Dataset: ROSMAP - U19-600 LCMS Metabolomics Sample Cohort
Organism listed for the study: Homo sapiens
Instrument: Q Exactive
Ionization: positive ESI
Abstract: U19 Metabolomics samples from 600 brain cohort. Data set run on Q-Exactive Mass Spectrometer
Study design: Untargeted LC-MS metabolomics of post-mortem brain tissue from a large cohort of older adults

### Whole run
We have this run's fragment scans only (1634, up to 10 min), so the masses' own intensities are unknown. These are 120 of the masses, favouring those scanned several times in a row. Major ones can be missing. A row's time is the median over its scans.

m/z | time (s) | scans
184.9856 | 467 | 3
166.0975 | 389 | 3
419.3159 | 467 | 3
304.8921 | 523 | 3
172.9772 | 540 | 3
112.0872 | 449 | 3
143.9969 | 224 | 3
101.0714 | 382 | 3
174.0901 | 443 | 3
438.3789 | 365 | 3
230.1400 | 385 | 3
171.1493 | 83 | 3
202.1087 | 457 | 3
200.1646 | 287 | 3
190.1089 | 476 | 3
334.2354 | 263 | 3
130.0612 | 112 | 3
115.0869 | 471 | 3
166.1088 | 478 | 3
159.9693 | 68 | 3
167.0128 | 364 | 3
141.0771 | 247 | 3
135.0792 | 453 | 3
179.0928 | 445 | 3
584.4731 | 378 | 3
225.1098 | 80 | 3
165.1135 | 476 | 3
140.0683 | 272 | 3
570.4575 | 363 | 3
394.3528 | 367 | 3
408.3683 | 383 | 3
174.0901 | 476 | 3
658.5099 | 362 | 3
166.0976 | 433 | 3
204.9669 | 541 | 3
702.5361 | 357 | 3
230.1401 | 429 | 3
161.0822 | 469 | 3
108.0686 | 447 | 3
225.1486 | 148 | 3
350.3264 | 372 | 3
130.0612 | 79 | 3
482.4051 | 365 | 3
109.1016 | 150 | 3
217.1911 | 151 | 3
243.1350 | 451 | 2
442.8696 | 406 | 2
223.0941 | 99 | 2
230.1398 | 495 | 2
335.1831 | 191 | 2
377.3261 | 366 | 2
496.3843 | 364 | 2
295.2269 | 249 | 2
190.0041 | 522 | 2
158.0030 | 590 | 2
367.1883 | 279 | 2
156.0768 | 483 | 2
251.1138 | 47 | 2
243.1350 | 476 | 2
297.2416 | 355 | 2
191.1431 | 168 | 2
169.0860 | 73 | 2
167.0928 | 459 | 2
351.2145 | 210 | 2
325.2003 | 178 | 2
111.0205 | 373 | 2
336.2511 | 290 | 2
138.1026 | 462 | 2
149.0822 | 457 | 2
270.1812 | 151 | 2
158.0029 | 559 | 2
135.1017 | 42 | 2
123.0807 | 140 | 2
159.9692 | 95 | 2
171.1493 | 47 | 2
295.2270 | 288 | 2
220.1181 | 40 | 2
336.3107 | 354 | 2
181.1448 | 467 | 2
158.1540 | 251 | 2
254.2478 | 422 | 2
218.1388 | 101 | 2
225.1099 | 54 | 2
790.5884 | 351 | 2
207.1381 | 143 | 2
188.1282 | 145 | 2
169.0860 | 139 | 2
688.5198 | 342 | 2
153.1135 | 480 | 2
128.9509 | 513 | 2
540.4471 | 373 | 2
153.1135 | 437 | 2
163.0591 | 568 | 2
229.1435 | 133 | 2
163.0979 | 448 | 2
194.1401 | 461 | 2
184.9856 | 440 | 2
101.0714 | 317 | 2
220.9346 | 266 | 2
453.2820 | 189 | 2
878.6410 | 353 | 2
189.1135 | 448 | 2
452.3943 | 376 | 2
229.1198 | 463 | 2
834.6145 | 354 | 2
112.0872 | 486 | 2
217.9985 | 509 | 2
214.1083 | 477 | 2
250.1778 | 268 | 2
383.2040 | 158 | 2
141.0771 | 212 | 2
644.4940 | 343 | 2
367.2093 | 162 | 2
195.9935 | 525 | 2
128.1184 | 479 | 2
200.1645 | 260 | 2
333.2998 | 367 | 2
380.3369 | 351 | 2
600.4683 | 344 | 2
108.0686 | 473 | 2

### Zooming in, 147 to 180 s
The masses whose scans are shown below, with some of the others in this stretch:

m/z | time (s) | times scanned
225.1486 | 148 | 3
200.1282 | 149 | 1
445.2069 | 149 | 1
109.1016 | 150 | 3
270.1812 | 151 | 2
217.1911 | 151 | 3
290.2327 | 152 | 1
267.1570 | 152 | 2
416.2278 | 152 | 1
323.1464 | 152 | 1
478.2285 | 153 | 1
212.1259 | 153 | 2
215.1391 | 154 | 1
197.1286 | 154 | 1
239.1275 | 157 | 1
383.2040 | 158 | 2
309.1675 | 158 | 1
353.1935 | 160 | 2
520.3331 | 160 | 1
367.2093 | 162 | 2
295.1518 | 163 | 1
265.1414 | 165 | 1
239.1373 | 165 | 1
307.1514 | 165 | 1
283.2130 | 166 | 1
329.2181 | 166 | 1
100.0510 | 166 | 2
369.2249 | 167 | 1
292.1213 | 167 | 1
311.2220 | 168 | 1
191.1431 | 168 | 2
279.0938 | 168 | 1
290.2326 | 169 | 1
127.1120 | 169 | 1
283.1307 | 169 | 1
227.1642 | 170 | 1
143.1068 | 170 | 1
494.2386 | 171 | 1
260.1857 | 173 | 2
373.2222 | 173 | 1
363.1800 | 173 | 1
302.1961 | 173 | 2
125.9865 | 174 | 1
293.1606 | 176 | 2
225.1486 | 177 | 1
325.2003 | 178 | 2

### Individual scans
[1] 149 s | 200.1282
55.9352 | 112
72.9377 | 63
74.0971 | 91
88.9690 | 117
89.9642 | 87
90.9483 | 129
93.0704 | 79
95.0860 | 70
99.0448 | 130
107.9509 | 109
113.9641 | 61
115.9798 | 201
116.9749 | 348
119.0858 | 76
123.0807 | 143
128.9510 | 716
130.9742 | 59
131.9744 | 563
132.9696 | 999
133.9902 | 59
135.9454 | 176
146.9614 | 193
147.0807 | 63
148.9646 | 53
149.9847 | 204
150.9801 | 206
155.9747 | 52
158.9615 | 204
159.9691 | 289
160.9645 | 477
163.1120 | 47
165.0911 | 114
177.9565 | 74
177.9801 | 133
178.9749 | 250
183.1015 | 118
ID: Tentative composition C10H18NO3+. This spectrum alone may not be enough to confirm it. Much of the strong signal is not assigned to this ion.

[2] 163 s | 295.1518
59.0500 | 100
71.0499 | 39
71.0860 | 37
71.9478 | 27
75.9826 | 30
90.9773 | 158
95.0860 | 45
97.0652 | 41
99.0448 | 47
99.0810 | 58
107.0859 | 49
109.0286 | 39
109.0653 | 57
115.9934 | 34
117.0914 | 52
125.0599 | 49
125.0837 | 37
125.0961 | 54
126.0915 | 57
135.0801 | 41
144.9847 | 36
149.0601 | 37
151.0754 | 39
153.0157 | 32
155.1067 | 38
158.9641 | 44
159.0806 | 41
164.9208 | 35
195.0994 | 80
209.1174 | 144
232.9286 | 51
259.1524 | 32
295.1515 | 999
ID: Ion formula C14H24NaO5+; adduct and structure open. This ion alone may not settle the call.
Peak assignments:
295.1515 = C14H24NaO5+ (precursor)
209.1174 = C12H17O3+
195.0994 = C9H16NaO3+ loss of C5H8O2
159.0806 = C11H11O+
155.1067 = C9H15O2+ loss of C5H9NaO3
153.0157 = C5H6NaO4+ loss of C9H18O
151.0754 = C9H11O2+
149.0601 = C9H9O2+
135.0801 = C9H11O+
125.0961 = C8H13O+ loss of C6H11NaO4
125.0599 = C7H9O2+ loss of C7H15NaO3
117.0914 = C6H13O2+ loss of C8H11NaO3
109.0653 = C7H9O+ loss of C7H15NaO4
109.0286 = C6H5O2+
107.0859 = C8H11+ loss of C6H13NaO5
99.0810 = C6H11O+ loss of C8H13NaO4
99.0448 = C5H7O2+ loss of C9H17NaO3
97.0652 = C6H9O+ loss of C8H15NaO4
95.0860 = C7H11+
71.0860 = C5H11+
71.0499 = C4H7O+
59.0500 = C3H7O+

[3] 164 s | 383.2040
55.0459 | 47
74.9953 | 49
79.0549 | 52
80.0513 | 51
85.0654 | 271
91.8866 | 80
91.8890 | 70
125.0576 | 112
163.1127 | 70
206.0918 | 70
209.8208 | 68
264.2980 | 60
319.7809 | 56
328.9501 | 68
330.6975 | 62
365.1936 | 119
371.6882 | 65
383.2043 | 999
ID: Neutral losses: H2O to 365.1936. Fragments with one fitting formula: 163.1127 C11H15O+, 85.0654 C5H9O+, 79.0549 C6H7+. Formula candidates: C18H32NaO7+ 0.39.

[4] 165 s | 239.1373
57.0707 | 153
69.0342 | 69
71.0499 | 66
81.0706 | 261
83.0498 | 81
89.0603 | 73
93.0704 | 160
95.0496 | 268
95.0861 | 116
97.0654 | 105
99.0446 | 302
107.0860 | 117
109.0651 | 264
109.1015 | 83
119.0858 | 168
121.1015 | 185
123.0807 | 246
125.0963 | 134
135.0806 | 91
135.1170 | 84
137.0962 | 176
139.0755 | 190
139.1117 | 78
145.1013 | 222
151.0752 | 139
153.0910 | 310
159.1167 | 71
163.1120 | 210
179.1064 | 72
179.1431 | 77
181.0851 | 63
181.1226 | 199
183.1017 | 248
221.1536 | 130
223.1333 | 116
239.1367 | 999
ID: Fragments with one fitting formula: 139.1117 C9H15O+, 137.0962 C9H13O+, 135.1170 C10H15+, 135.0806 C9H11O+, 125.0963 C8H13O+, 109.1015 C8H13+, 99.0446 C5H7O2+, 97.0654 C6H9O+, 95.0861 C7H11+, 89.0603 C4H9O2+, 83.0498 C5H7O+, 81.0706 C6H9+, 69.0342 C4H5O+. Often a marker: 89.0603 (polyethylene glycol unit); isomers are possible.

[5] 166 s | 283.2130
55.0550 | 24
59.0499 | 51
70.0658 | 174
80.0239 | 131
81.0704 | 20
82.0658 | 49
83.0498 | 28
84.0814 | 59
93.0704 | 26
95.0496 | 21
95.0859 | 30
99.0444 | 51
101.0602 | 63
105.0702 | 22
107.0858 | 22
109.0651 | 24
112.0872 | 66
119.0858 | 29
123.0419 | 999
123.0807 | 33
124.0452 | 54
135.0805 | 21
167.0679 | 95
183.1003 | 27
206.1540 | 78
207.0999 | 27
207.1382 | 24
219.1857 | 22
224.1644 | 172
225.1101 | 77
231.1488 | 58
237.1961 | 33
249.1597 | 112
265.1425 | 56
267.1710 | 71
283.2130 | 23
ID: Fragments with one fitting formula: 112.0872 C5H10N3+, 84.0814 C5H10N+.

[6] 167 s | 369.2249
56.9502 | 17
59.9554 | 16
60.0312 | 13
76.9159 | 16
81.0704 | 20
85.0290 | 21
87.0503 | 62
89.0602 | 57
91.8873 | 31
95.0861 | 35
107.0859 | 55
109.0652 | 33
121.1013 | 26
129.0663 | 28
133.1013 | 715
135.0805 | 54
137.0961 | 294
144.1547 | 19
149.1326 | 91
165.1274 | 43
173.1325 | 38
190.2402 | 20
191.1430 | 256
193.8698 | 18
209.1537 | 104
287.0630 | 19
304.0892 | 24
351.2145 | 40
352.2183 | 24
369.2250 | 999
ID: Tentative composition C18H34NaO6+. This scan alone may not settle the call.
Peak assignments:
369.2250 = C18H34NaO6+ (precursor)
351.2145 = C18H32NaO5+ loss of H2O
209.1537 = C13H21O2+
191.1430 = C13H19O+
173.1325 = C13H17+
165.1274 = C11H17O+
149.1326 = C11H17+
137.0961 = C9H13O+
135.0805 = C9H11O+
133.1013 = C10H13+
109.0652 = C7H9O+
107.0859 = C8H11+
95.0861 = C7H11+
89.0602 = C4H9O2+
Candidates for C18H34O6 [M+Na]+, with the chance of each:
Sorbitan monolaurate, CCCCCCCCCCCC(=O)OCC(O)C1OCC(O)C1O: 20%
not listed: 80%

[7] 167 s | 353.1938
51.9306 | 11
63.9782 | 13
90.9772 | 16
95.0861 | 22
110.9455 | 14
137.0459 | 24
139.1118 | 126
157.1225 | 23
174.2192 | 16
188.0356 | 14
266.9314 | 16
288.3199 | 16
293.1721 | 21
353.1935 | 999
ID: Tentative composition C17H30NaO6+. This scan alone may not settle the call.
Peak assignments:
353.1935 = C17H30NaO6+ (precursor)
157.1225 = C9H17O2+ loss of C8H13NaO4
139.1118 = C9H15O+
137.0459 = C4H9O5+
95.0861 = C7H11+

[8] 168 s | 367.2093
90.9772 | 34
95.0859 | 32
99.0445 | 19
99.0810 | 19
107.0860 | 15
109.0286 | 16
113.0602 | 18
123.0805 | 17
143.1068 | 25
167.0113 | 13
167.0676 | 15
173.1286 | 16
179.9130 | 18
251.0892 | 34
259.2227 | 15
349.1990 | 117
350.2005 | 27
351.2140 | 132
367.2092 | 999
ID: Tentative composition C18H32NaO6+.
Peak assignments:
367.2092 = C18H32NaO6+ (precursor)
349.1990 = C18H30NaO5+ loss of H2O
251.0892 = C11H16NaO5+ loss of C7H16O
167.0676 = C7H12NaO3+
143.1068 = C8H15O2+
123.0805 = C8H11O+
113.0602 = C6H9O2+
109.0286 = C6H5O2+
107.0860 = C8H11+
99.0810 = C6H11O+
99.0445 = C5H7O2+
95.0859 = C7H11+

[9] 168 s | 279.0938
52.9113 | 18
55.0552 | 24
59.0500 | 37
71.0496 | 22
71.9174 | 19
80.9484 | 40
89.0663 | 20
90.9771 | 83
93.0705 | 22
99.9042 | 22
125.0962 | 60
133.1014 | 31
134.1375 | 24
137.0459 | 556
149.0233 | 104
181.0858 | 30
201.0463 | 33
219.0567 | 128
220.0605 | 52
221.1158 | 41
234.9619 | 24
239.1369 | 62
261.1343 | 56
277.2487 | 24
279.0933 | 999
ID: Ion formula C18H16OP+; adduct and structure open. This scan alone may not settle the call.

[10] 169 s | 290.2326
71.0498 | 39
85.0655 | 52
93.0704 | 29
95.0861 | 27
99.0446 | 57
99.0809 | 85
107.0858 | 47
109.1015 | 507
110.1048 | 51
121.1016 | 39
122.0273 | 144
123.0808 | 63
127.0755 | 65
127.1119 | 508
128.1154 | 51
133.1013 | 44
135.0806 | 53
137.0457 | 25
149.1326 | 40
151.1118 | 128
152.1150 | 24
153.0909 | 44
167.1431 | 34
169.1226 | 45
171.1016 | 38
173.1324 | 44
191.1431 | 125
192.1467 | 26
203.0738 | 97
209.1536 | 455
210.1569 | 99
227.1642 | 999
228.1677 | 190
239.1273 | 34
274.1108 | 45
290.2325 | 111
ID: Ion C15H32NO4+, likely [M+NH4]+ of C15H28O4; structure open.
Peak assignments:
290.2325 = C15H32NO4+ (precursor)
227.1642 = C13H23O3+
209.1536 = C13H21O2+
191.1431 = C13H19O+
173.1324 = C13H17+
153.0909 = C9H13O2+
151.1118 = C10H15O+
149.1326 = C11H17+
135.0806 = C9H11O+
133.1013 = C10H13+
127.1119 = C8H15O+ loss of C7H17NO3
127.0755 = C7H11O2+
123.0808 = C8H11O+
109.1015 = C8H13+
107.0858 = C8H11+
99.0809 = C6H11O+ loss of C9H21NO3
99.0446 = C5H7O2+
85.0655 = C5H9O+

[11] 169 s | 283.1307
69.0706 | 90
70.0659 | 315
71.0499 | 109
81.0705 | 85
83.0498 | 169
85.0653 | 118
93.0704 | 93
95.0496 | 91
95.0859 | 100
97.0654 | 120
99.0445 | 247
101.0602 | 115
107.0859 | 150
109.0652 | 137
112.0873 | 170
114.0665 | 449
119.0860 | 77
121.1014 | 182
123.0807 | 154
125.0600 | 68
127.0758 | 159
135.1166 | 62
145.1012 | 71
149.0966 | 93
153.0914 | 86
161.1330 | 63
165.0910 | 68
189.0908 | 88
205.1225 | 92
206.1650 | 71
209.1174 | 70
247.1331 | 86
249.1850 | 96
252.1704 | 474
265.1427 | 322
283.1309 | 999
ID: Fragments with one fitting formula: 161.1330 C12H17+, 153.0914 C9H13O2+, 149.0966 C10H13O+, 145.1012 C11H13+, 127.0758 C7H11O2+, 125.0600 C7H9O2+, 123.0807 C8H11O+, 121.1014 C9H13+, 119.0860 C9H11+, 114.0665 C4H8N3O+, 112.0873 C5H10N3+, 109.0652 C7H9O+, 107.0859 C8H11+, 101.0602 C5H9O2+, 99.0445 C5H7O2+, 97.0654 C6H9O+, 95.0859 C7H11+, 95.0496 C6H7O+, 93.0704 C7H9+, 85.0653 C5H9O+, 83.0498 C5H7O+, 81.0705 C6H9+.

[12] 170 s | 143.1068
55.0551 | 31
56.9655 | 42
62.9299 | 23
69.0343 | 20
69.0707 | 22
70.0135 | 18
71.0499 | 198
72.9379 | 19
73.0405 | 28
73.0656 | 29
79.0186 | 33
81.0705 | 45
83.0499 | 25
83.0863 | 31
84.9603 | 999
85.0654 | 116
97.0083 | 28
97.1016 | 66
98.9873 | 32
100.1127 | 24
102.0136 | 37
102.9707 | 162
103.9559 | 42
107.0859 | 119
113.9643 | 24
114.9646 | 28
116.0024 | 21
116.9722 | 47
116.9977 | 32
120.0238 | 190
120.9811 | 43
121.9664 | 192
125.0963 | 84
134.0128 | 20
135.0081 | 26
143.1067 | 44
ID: Tentative composition C8H15O2+. Much of the strong signal is not assigned to this ion.

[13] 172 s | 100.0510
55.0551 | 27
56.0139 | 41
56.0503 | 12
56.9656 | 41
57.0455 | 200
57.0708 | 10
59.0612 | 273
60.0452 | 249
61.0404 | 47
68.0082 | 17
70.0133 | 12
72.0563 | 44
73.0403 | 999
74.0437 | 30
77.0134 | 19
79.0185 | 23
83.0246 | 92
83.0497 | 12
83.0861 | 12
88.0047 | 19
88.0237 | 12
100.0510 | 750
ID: Neutral losses: HCN to 73.0403, HNCO to 57.0455. Fragments with one fitting formula: 83.0246 C3H3N2O+, 73.0403 C2H5N2O+.

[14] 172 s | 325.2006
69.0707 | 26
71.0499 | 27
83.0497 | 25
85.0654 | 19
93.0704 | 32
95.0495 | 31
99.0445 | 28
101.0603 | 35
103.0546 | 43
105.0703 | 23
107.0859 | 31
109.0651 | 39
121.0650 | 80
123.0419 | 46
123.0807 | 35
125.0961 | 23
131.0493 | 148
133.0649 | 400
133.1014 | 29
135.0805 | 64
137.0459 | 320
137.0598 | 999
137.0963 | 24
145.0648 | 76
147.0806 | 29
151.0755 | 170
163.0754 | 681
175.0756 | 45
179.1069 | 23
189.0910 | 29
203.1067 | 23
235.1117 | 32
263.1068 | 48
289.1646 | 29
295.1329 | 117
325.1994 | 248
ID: Tentative composition C18H29O5+. This scan alone may not settle the call.
Peak assignments:
325.1994 = C18H29O5+ (precursor)
175.0756 = C11H11O2+
163.0754 = C10H11O2+ loss of C8H18O3
151.0755 = C9H11O2+ loss of C9H18O3
145.0648 = C10H9O+
137.0598 = C8H9O2+ loss of C10H20O3
137.0459 = C4H9O5+ loss of C14H20
135.0805 = C9H11O+ loss of C9H18O4
133.0649 = C9H9O+ loss of C9H20O4
131.0493 = C9H7O+
121.0650 = C8H9O+
103.0546 = C8H7+

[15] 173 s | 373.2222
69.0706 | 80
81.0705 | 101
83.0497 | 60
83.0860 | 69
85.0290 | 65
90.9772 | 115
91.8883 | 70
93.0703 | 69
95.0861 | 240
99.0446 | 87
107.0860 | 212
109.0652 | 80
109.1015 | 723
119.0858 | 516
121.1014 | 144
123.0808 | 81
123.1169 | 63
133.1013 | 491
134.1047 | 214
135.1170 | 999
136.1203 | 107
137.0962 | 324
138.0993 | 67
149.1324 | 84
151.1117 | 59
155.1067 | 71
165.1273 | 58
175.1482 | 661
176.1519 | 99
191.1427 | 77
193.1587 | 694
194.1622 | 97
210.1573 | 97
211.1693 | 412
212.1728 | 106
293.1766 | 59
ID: Ion C19H33O7+, likely [M+H]+ of C19H32O7; structure open.
Peak assignments:
293.1766 = C17H25O4+
211.1693 = C13H23O2+ loss of C6H10O5
193.1587 = C13H21O+ loss of C6H12O6
191.1427 = C13H19O+ loss of C6H14O6
175.1482 = C13H19+ loss of C6H14O7
165.1273 = C11H17O+
155.1067 = C9H15O2+
151.1117 = C10H15O+
149.1324 = C11H17+
137.0962 = C9H13O+
135.1170 = C10H15+
133.1013 = C10H13+
123.1169 = C9H15+
123.0808 = C8H11O+
121.1014 = C9H13+
119.0858 = C9H11+
109.1015 = C8H13+
109.0652 = C7H9O+
107.0860 = C8H11+
99.0446 = C5H7O2+
95.0861 = C7H11+
93.0703 = C7H9+
85.0290 = C4H5O2+
83.0860 = C6H11+
83.0497 = C5H7O+
81.0705 = C6H9+
69.0706 = C5H9+
Candidates for C19H32O7 [M+H]+, with the chance of each:
CC1=CC(=O)CC(C)(C)C1CCC(C)OC1OC(CO)C(O)C(O)C1O: 12%
not listed: 88%

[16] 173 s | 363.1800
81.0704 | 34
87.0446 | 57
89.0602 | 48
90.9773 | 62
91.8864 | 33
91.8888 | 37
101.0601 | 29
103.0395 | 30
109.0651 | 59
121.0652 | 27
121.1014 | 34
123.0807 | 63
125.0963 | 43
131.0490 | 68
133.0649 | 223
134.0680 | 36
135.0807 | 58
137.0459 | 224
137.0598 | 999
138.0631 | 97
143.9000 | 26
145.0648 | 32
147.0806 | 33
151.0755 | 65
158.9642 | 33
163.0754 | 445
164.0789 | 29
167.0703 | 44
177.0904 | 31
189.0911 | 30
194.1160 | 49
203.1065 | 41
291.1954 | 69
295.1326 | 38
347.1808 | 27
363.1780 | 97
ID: [M+H]+ of C20H26O6; best candidate, uncertain: Secoisolariciresinol, COc1cc(CC(CO)C(CO)Cc2ccc(O)c(OC)c2)ccc1O.
Peak assignments:
363.1780 = C20H27O6+ (precursor)
291.1954 = C18H27O3+ loss of C2O3
203.1065 = C13H15O2+ loss of C7H12O4
167.0703 = C9H11O3+ loss of C11H16O3
163.0754 = C10H11O2+
151.0755 = C9H11O2+
137.0598 = C8H9O2+
135.0807 = C9H11O+
133.0649 = C9H9O+
131.0490 = C9H7O+
125.0963 = C8H13O+
123.0807 = C8H11O+
109.0651 = C7H9O+
89.0602 = C4H9O2+
87.0446 = C4H7O2+
Candidates for C20H26O6 [M+H]+, with the chance of each:
Secoisolariciresinol, COc1cc(CC(CO)C(CO)Cc2ccc(O)c(OC)c2)ccc1O: 60%
Tetrahydrodehydrodiconiferyl alcohol, COc1cc(CC(CO)c2cc(CCCO)cc(OC)c2O)ccc1O: 3%
not listed: 37%

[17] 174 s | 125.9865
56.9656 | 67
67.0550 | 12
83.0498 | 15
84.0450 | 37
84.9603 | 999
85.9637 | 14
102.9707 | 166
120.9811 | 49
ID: Reads as calcium adduct ion (CaC3H4NO2+).

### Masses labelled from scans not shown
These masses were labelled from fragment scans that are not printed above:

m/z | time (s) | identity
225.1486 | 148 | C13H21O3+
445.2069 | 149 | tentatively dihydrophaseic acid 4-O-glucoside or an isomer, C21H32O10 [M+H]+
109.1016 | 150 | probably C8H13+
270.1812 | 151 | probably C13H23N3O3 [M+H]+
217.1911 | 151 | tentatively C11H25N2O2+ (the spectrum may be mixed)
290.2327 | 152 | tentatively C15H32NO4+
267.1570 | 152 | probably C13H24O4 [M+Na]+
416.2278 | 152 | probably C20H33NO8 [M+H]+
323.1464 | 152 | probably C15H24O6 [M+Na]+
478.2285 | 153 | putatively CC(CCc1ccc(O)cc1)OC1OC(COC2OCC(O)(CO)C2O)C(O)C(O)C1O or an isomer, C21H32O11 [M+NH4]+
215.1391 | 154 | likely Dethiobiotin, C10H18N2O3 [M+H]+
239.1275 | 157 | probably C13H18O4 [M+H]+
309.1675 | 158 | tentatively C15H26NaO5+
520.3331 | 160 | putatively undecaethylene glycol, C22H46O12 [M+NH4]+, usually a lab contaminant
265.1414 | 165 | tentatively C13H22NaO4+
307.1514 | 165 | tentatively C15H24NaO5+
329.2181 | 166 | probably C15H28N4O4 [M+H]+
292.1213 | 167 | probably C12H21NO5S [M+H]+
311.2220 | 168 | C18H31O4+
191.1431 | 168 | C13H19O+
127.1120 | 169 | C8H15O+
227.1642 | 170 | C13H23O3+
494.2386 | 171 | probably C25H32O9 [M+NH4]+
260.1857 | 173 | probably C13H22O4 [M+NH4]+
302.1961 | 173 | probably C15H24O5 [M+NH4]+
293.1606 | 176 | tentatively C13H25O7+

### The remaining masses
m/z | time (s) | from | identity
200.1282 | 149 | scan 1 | tentatively C10H18NO3+ (the spectrum may be mixed)
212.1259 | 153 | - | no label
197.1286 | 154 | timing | probably [M+H-H2O]+ of the molecule that gives 215.1391 (likely Dethiobiotin)
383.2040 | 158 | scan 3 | no label
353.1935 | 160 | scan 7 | tentatively C17H30NaO6+
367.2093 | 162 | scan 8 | tentatively C18H32NaO6+
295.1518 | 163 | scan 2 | probably C14H24NaO5+
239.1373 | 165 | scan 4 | no label
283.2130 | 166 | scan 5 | no label
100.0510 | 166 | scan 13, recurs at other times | no label (perhaps background, or a peak's tail)
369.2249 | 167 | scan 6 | tentatively C18H34NaO6+
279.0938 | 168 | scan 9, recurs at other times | probably C18H16OP+ (perhaps background, or a peak's tail)
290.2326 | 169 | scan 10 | probably C15H28O4 [M+NH4]+
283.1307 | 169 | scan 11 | no label
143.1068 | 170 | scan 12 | tentatively C8H15O2+ (the spectrum may be mixed)
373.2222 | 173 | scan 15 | probably C19H32O7 [M+H]+
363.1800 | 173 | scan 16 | tentatively Secoisolariciresinol, C20H26O6 [M+H]+
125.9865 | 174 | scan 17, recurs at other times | probably a calcium adduct ion (perhaps background, or a peak's tail)
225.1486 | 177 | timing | probably [M+H-H2O]+ of the molecule that gives 260.1857 (C13H22O4)
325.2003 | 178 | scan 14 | tentatively C18H29O5+

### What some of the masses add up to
- At 154 s, 2 masses probably come from one molecule, likely Dethiobiotin (C10H18N2O3): 215.1391 [M+H]+ and 197.1286 [M+H-H2O]+.
- At 173 s, 2 masses probably come from one molecule, C13H22O4: 260.1857 [M+NH4]+ and 225.1486 [M+H-H2O]+.